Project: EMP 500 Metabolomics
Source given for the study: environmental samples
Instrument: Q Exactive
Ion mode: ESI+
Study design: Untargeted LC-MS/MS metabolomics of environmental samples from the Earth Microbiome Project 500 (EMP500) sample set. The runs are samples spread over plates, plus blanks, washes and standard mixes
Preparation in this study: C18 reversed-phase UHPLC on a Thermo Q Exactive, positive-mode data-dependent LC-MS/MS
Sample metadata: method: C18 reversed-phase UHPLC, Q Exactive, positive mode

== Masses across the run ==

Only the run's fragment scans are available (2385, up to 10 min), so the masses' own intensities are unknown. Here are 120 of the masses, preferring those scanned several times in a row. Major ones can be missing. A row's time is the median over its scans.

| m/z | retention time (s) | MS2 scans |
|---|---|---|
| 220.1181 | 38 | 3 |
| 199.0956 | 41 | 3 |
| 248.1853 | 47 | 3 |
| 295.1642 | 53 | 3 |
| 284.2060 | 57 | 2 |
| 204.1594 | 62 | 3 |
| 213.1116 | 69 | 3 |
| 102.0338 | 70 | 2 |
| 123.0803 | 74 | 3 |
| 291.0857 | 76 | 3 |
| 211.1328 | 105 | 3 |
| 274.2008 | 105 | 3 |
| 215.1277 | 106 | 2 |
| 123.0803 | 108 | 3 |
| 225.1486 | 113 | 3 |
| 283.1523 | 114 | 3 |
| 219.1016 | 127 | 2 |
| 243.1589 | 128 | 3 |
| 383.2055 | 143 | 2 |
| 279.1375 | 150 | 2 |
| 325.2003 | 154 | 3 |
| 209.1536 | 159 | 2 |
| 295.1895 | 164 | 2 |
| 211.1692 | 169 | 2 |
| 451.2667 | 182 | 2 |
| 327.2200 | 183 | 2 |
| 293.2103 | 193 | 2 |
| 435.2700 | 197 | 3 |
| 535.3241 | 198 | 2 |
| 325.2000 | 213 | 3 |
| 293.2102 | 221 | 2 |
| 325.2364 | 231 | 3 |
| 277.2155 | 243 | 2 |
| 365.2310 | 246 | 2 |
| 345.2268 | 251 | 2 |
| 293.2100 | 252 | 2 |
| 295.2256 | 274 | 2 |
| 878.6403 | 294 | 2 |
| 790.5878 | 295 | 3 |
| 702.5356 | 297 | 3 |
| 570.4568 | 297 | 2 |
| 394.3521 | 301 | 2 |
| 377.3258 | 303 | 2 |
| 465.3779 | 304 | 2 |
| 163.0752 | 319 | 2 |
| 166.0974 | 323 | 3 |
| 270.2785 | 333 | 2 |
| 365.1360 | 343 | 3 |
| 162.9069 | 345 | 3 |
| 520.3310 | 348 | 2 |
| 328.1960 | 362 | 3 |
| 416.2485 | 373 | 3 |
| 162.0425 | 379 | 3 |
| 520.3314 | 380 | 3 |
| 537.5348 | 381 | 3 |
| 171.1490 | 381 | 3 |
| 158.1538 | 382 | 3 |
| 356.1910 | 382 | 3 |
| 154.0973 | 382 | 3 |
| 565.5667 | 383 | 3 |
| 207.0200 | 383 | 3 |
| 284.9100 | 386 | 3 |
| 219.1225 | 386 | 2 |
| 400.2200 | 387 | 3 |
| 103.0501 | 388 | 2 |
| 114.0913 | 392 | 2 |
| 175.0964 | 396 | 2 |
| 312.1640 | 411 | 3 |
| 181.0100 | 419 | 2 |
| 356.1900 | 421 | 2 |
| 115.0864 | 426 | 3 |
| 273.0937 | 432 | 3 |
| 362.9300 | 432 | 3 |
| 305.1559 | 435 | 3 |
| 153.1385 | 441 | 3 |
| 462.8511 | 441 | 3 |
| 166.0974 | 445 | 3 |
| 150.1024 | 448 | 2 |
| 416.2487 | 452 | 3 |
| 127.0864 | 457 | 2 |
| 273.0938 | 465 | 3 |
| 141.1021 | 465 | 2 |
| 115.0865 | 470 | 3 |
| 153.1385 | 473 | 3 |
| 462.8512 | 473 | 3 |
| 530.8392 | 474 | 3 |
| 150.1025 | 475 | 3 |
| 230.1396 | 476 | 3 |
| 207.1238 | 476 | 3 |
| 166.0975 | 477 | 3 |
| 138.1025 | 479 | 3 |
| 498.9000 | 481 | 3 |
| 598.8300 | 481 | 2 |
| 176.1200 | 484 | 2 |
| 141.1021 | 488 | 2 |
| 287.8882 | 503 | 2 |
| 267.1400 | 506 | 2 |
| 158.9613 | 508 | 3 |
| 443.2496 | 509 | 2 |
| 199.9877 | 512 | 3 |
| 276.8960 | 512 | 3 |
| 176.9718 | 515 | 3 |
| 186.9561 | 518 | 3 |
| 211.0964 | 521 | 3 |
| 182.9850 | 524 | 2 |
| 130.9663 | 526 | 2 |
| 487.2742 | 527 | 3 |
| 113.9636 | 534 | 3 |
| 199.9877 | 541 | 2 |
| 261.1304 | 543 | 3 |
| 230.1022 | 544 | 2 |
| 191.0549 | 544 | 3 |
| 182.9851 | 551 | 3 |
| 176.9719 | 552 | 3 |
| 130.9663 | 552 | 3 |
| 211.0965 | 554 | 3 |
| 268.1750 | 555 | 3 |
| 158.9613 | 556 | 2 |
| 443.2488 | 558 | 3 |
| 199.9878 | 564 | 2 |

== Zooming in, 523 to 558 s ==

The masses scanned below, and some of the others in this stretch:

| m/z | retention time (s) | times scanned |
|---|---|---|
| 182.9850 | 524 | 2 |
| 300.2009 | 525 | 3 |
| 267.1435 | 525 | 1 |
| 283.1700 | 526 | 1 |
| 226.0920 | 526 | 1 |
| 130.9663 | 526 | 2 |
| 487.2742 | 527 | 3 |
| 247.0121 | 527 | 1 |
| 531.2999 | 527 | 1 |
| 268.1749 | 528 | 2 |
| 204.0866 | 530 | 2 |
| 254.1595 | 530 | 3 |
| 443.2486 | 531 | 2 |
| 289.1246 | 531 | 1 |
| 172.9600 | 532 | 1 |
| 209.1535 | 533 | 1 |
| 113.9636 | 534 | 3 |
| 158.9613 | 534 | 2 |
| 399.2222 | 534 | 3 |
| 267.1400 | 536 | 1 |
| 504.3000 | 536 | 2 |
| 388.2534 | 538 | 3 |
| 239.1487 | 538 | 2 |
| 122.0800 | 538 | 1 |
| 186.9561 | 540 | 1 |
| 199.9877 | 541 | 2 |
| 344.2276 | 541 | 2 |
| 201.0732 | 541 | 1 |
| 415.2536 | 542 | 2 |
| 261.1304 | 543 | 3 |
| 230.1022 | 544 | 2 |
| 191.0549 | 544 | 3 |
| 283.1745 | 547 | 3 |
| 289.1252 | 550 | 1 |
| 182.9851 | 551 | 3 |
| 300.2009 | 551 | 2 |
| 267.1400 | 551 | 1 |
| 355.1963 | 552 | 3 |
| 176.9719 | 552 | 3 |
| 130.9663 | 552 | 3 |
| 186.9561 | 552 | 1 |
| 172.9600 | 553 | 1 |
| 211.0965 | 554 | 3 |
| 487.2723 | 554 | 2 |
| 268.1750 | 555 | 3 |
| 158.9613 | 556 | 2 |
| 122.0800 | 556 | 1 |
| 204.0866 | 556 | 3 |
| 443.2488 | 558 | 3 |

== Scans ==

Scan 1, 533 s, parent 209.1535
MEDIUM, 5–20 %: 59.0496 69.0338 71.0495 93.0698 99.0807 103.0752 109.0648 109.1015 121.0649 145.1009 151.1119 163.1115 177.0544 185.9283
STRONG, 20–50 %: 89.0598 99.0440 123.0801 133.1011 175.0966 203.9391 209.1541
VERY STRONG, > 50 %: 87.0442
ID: C13H21O2+; most likely C13H20O2 as [M+H]+. No structure assigned. Estimated probability 0.95.
Peak formulas, by exact mass: m/z 59.0496 C3H7O+; m/z 69.0338 C4H5O+; m/z 71.0495 C4H7O+; m/z 87.0442 C4H7O2+; m/z 93.0698 C7H9+; m/z 99.0440 C5H7O2+; m/z 99.0807 C6H11O+; m/z 103.0752 C5H11O2+; m/z 109.0648 C7H9O+; m/z 109.1015 C8H13+; m/z 121.0649 C8H9O+ loss of C5H12O; m/z 123.0801 C8H11O+ loss of C5H10O; m/z 133.1011 C10H13+ loss of C3H8O2; m/z 145.1009 C11H13+; m/z 151.1119 C10H15O+ loss of C3H6O; m/z 163.1115 C11H15O+ loss of C2H6O; m/z 209.1541 C13H21O2+ (precursor)

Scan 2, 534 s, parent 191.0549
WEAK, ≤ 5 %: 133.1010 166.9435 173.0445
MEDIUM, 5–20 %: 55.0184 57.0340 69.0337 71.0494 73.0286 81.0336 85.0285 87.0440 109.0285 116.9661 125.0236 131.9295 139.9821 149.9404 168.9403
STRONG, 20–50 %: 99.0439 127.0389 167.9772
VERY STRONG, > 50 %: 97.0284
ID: Composition C7H11O6+; not identified further. Estimated probability 0.99.
Peak formulas, by exact mass: m/z 55.0184 C3H3O+; m/z 57.0340 C3H5O+; m/z 69.0337 C4H5O+; m/z 71.0494 C4H7O+; m/z 73.0286 C3H5O2+; m/z 81.0336 C5H5O+; m/z 85.0285 C4H5O2+; m/z 87.0440 C4H7O2+; m/z 97.0284 C5H5O2+ loss of C2H6O4; m/z 99.0439 C5H7O2+ loss of C2H4O4; m/z 109.0285 C6H5O2+; m/z 125.0236 C6H5O3+; m/z 127.0389 C6H7O3+ loss of CH2O2 + H2O; m/z 173.0445 C7H9O5+ loss of H2O

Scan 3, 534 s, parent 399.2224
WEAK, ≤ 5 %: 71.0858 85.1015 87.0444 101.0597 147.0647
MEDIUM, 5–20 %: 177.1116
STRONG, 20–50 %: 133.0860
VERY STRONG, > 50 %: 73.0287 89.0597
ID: C17H35O10+; most likely C17H34O10 as [M+H]+. No structure assigned. Estimated probability 0.93.
Peak formulas, by exact mass: m/z 73.0287 C3H5O2+; m/z 89.0597 C4H9O2+; m/z 133.0860 C6H13O3+; m/z 177.1116 C8H17O4+
Candidates for C17H34O10 [M+H]+, with the chance of each: O=COCCOCCOCCOCCOCCOCCOCCOCCO (in silico) 0.17; O=C(O)CCOCCOCCOCCOCCOCCOCCOCCO 0.15; other 0.68

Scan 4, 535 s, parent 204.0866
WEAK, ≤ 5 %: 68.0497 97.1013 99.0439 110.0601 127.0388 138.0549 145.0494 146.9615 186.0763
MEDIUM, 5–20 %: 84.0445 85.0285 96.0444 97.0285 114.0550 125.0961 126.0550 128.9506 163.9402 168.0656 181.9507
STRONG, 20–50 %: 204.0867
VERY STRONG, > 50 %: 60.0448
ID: Composition C8H14NO5+; not identified further. Estimated probability 1.00.
Peak formulas, by exact mass: m/z 60.0448 C2H6NO+; m/z 84.0445 C4H6NO+; m/z 85.0285 C4H5O2+; m/z 96.0444 C5H6NO+; m/z 97.0285 C5H5O2+; m/z 97.1013 C7H13+; m/z 110.0601 C6H8NO+ loss of C2H6O4; m/z 114.0550 C5H8NO2+ loss of C3H6O3; m/z 126.0550 C6H8NO2+ loss of C2H6O3; m/z 138.0549 C7H8NO2+; m/z 168.0656 C8H10NO3+ loss of 2 H2O; m/z 204.0867 C8H14NO5+ (precursor)

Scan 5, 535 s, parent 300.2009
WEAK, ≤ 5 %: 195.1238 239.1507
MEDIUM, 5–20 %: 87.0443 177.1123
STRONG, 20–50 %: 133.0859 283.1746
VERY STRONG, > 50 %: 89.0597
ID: [M+NH4]+ of C12H26O7: Hexaethylene glycol, OCCOCCOCCOCCOCCOCCO. Estimated probability 0.95. Likely class: Organooxygen compounds.
Peak formulas, by exact mass: m/z 87.0443 C4H7O2+; m/z 89.0597 C4H9O2+ (*CCOCCO); m/z 133.0859 C6H13O3+ (*CCOCCOCCO); m/z 195.1238 C8H19O5+ (*OCCOCCOCCOCCO); m/z 283.1746 C12H27O7+ loss of NH3
Candidates for C12H26O7 [M+NH4]+, with the chance of each: Hexaethylene glycol, OCCOCCOCCOCCOCCOCCO 0.95; other 0.05

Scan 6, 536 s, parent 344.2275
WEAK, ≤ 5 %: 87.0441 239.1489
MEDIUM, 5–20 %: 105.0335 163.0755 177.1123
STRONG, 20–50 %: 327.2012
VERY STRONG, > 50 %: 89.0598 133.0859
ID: [M+NH4]+ of C14H30O8: heptaethylene glycol, OCCOCCOCCOCCOCCOCCOCCO. Estimated probability 0.96.
Peak formulas, by exact mass: m/z 87.0441 C4H7O2+; m/z 89.0598 C4H9O2+ (*CCOCCO); m/z 105.0335 C7H5O+; m/z 133.0859 C6H13O3+ (*CCOCCOCCO); m/z 163.0755 C10H11O2+; m/z 177.1123 C8H17O4+ (*CCOCCOCCOCCO); m/z 327.2012 C14H31O8+ loss of NH3
Candidates for C14H30O8 [M+NH4]+, with the chance of each: heptaethylene glycol, OCCOCCOCCOCCOCCOCCOCCO 0.96; other 0.04

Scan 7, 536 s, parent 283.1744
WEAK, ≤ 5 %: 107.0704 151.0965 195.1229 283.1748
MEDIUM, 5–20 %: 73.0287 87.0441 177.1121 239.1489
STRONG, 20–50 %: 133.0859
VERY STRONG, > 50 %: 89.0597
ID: Level 2: Hexaethylene glycol | C12H26O7 | [M+H]+ | OCCOCCOCCOCCOCCOCCO No standard was run, so an isomer is possible.
Peak formulas, by exact mass: m/z 87.0441 C4H7O2+; m/z 89.0597 C4H9O2+ (*CCOCCO); m/z 133.0859 C6H13O3+ (*CCOCCOCCO); m/z 151.0965 C6H15O4+ (*OCCOCCOCCO); m/z 177.1121 C8H17O4+ (*CCOCCOCCOCCO); m/z 195.1229 C8H19O5+ (*OCCOCCOCCOCCO); m/z 239.1489 C10H23O6+ loss of C2H4O; m/z 283.1748 C12H27O7+ (precursor)

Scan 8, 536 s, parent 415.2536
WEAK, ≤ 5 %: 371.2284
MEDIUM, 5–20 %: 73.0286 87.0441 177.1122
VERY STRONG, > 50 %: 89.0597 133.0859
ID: Level 3: C18H38O10 | [M+H]+ | Nonaethylene glycol or isomer | OCCOCCOCCOCCOCCOCCOCCOCCOCCO.
Peak formulas, by exact mass: m/z 87.0441 C4H7O2+; m/z 89.0597 C4H9O2+; m/z 133.0859 C6H13O3+; m/z 177.1122 C8H17O4+; m/z 371.2284 C16H35O9+ loss of C2H4O

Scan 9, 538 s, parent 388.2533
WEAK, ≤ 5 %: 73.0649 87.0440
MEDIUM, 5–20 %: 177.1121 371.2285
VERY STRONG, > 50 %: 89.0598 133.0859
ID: [M+NH4]+ of C16H34O9: Octaethylene glycol, OCCOCCOCCOCCOCCOCCOCCOCCO. Estimated probability 0.90. Likely class: Organooxygen compounds.
Peak formulas, by exact mass: m/z 89.0598 C4H9O2+ (*CCOCCO); m/z 133.0859 C6H13O3+ (*CCOCCOCCO); m/z 177.1121 C8H17O4+ (*CCOCCOCCOCCO); m/z 371.2285 C16H35O9+ loss of NH3
Candidates for C16H34O9 [M+NH4]+, with the chance of each: Octaethylene glycol, OCCOCCOCCOCCOCCOCCOCCOCCO 0.90; other 0.10

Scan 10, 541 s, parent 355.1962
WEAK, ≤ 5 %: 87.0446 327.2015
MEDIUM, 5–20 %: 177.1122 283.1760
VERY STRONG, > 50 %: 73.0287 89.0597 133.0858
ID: C15H31O9+; most likely C15H30O9 as [M+H]+. No structure assigned. Estimated probability 0.98.
Peak formulas, by exact mass: m/z 73.0287 C3H5O2+; m/z 87.0446 C4H7O2+; m/z 89.0597 C4H9O2+; m/z 133.0858 C6H13O3+; m/z 177.1122 C8H17O4+; m/z 283.1760 C12H27O7+ loss of C3H4O2
Candidates for C15H30O9 [M+H]+, with the chance of each: O=COCCOCCOCCOCCOCCOCCOCCO (in silico) 0.22; other 0.78

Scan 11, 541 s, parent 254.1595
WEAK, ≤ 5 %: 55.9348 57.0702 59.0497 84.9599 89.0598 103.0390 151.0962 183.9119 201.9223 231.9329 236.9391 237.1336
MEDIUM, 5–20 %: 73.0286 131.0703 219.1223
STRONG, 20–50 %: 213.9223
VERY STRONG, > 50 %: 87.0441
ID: C10H24NO6+; most likely C10H20O6 as [M+NH4]+. No structure assigned. Estimated probability 0.99.
Peak formulas, by exact mass: m/z 59.0497 C3H7O+; m/z 73.0286 C3H5O2+; m/z 87.0441 C4H7O2+; m/z 131.0703 C6H11O3+; m/z 219.1223 C10H19O5+ loss of H2O + NH3
Candidates for C10H20O6 [M+NH4]+, with the chance of each: O=CCOCCOCCOCCOCCO 0.15; 2-[2-[2-(2-hydroxyethoxy)ethoxy]ethoxy]ethyl acetate, CC(=O)OCCOCCOCCOCCO (in silico) 0.03; other 0.82

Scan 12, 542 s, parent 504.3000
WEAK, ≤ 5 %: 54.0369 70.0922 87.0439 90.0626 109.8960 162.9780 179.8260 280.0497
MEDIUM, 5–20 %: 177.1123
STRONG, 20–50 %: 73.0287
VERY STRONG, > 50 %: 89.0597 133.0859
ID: C21H46NO12+; most likely C21H42O12 as [M+NH4]+. No structure assigned. Estimated probability 0.93. Likely class: Carboxylic acids and derivatives.
Peak formulas, by exact mass: m/z 73.0287 C3H5O2+; m/z 87.0439 C4H7O2+; m/z 89.0597 C4H9O2+; m/z 133.0859 C6H13O3+; m/z 177.1123 C8H17O4+

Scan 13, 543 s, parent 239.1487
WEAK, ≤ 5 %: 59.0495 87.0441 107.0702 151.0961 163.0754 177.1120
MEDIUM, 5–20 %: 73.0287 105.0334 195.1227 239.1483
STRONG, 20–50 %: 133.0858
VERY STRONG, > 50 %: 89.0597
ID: Composition C10H23O6+; not identified further. May be an in-source fragment. Estimated probability 1.00.
Peak formulas, by exact mass: m/z 73.0287 C3H5O2+; m/z 89.0597 C4H9O2+; m/z 105.0334 C7H5O+; m/z 133.0858 C6H13O3+; m/z 177.1120 C8H17O4+ loss of C2H6O2; m/z 195.1227 C8H19O5+ loss of C2H4O; m/z 239.1483 C10H23O6+ (precursor)

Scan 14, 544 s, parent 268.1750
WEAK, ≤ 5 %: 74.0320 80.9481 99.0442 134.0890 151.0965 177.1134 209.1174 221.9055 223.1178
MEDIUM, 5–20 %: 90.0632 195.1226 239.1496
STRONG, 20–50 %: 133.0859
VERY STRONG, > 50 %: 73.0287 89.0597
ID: C11H26NO6+; most likely C11H22O6 as [M+NH4]+. No structure assigned. Estimated probability 0.98.
Peak formulas, by exact mass: m/z 73.0287 C3H5O2+; m/z 89.0597 C4H9O2+; m/z 133.0859 C6H13O3+; m/z 195.1226 C8H19O5+ loss of C3H7NO; m/z 239.1496 C10H23O6+ loss of CH3N
Candidates for C11H22O6 [M+NH4]+, with the chance of each: CCOCCOCCOCCOCCOC=O (in silico) 0.10; 3-[2-[2-[2-(2-hydroxyethoxy)ethoxy]ethoxy]ethoxy]propanal, O=CCCOCCOCCOCCOCCO 0.09; 2-[2-[2-[2-(oxiran-2-ylmethoxy)ethoxy]ethoxy]ethoxy]ethanol, OCCOCCOCCOCCOCC1CO1 0.04; other 0.77

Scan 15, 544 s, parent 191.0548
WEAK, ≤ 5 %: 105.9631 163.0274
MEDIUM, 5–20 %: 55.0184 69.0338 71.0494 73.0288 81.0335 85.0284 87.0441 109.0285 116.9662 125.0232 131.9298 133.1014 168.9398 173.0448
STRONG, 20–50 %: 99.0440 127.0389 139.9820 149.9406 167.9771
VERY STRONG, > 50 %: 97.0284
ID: Composition C7H11O6+; not identified further. Estimated probability 0.99.
Peak formulas, by exact mass: m/z 55.0184 C3H3O+; m/z 69.0338 C4H5O+; m/z 71.0494 C4H7O+; m/z 73.0288 C3H5O2+; m/z 81.0335 C5H5O+; m/z 85.0284 C4H5O2+; m/z 87.0441 C4H7O2+; m/z 97.0284 C5H5O2+ loss of C2H6O4; m/z 99.0440 C5H7O2+ loss of C2H4O4; m/z 109.0285 C6H5O2+; m/z 125.0232 C6H5O3+; m/z 127.0389 C6H7O3+ loss of CH2O2 + H2O; m/z 173.0448 C7H9O5+ loss of H2O

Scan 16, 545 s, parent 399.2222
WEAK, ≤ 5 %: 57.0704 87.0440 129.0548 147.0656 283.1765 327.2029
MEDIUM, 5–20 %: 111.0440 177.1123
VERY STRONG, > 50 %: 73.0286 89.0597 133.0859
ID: C17H35O10+; most likely C17H34O10 as [M+H]+. No structure assigned. Estimated probability 0.93.
Peak formulas, by exact mass: m/z 73.0286 C3H5O2+; m/z 89.0597 C4H9O2+; m/z 111.0440 C6H7O2+; m/z 133.0859 C6H13O3+; m/z 177.1123 C8H17O4+
Candidates for C17H34O10 [M+H]+, with the chance of each: O=COCCOCCOCCOCCOCCOCCOCCOCCO (in silico) 0.17; O=C(O)CCOCCOCCOCCOCCOCCOCCOCCO 0.15; other 0.68

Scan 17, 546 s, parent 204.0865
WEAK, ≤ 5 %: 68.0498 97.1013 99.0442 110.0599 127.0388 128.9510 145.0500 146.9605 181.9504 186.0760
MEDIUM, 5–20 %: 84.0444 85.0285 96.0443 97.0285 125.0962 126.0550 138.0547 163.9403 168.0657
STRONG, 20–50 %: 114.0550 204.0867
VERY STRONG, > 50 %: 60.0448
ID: Composition C8H14NO5+; not identified further. Estimated probability 1.00.
Peak formulas, by exact mass: m/z 60.0448 C2H6NO+; m/z 84.0444 C4H6NO+; m/z 85.0285 C4H5O2+; m/z 96.0443 C5H6NO+; m/z 97.0285 C5H5O2+; m/z 97.1013 C7H13+; m/z 110.0599 C6H8NO+ loss of C2H6O4; m/z 114.0550 C5H8NO2+ loss of C3H6O3; m/z 126.0550 C6H8NO2+ loss of C2H6O3; m/z 138.0547 C7H8NO2+; m/z 145.0500 C6H9O4+ loss of C2H5NO; m/z 168.0657 C8H10NO3+ loss of 2 H2O; m/z 204.0867 C8H14NO5+ (precursor)

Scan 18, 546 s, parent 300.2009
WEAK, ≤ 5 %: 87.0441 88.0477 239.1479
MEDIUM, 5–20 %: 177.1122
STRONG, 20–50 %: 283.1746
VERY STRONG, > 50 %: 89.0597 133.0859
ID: [M+NH4]+ of C12H26O7: Hexaethylene glycol, OCCOCCOCCOCCOCCOCCO. Estimated probability 0.95.
Peak formulas, by exact mass: m/z 89.0597 C4H9O2+ (*CCOCCO); m/z 133.0859 C6H13O3+ (*CCOCCOCCO); m/z 239.1479 C10H23O6+ (*OCCOCCOCCOCCOCCO); m/z 283.1746 C12H27O7+ loss of NH3
Candidates for C12H26O7 [M+NH4]+, with the chance of each: Hexaethylene glycol, OCCOCCOCCOCCOCCOCCO 0.95; other 0.05

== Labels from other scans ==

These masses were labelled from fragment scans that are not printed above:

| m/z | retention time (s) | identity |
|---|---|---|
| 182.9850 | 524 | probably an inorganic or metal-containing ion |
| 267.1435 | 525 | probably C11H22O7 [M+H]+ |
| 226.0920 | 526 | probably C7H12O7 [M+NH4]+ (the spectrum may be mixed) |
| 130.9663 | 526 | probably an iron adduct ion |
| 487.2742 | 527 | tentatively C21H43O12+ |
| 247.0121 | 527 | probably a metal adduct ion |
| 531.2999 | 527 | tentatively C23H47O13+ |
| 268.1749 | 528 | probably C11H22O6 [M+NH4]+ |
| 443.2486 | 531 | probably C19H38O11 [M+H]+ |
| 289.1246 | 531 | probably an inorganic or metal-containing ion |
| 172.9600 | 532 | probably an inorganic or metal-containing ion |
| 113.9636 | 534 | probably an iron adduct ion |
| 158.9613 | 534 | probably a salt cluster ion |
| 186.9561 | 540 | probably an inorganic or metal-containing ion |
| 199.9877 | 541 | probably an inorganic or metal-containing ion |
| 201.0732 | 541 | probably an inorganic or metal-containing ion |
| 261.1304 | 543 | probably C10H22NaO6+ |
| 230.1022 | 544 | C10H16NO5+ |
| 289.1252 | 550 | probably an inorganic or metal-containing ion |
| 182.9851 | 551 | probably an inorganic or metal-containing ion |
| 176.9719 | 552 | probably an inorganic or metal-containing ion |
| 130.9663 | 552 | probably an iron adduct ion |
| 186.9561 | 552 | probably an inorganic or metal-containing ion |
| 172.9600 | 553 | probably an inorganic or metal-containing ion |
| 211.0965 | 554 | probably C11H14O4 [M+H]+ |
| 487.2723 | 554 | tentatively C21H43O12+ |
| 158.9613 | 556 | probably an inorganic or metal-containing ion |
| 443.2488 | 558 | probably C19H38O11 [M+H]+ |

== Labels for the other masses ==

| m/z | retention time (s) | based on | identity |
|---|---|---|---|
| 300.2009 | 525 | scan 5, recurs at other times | Hexaethylene glycol, C12H26O7 [M+NH4]+, usually a lab contaminant (perhaps background, or a peak's tail) |
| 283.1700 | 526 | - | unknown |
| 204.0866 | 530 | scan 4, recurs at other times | C8H14NO5+ (perhaps background, or a peak's tail) |
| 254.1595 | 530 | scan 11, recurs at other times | probably C10H20O6 [M+NH4]+ (perhaps background, or a peak's tail) |
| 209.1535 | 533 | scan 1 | probably C13H20O2 [M+H]+ |
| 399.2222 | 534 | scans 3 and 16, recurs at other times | probably C17H34O10 [M+H]+ (perhaps background, or a peak's tail) |
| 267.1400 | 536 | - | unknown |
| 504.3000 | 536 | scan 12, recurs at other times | probably C21H42O12 [M+NH4]+ (perhaps background, or a peak's tail) |
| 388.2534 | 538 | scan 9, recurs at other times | Octaethylene glycol, C16H34O9 [M+NH4]+, usually a lab contaminant (perhaps background, or a peak's tail) |
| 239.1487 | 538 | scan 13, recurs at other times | C10H23O6+ (perhaps background, or a peak's tail) |
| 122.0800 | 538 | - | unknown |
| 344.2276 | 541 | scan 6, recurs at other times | heptaethylene glycol, C14H30O8 [M+NH4]+, usually a lab contaminant (perhaps background, or a peak's tail) |
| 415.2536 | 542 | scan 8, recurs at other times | tentatively Nonaethylene glycol or an isomer, C18H38O10 [M+H]+, usually a lab contaminant (perhaps background, or a peak's tail) |
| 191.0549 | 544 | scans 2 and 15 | C7H11O6+ |
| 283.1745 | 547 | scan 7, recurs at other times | putatively Hexaethylene glycol, C12H26O7 [M+H]+, usually a lab contaminant (perhaps background, or a peak's tail) |
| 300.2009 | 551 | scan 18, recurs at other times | Hexaethylene glycol, C12H26O7 [M+NH4]+, usually a lab contaminant (perhaps background, or a peak's tail) |
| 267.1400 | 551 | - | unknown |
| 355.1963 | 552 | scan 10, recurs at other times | probably C15H30O9 [M+H]+ (perhaps background, or a peak's tail) |
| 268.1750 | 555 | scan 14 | probably C11H22O6 [M+NH4]+ |
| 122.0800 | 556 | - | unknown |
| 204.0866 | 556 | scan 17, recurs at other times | C8H14NO5+ (perhaps background, or a peak's tail) |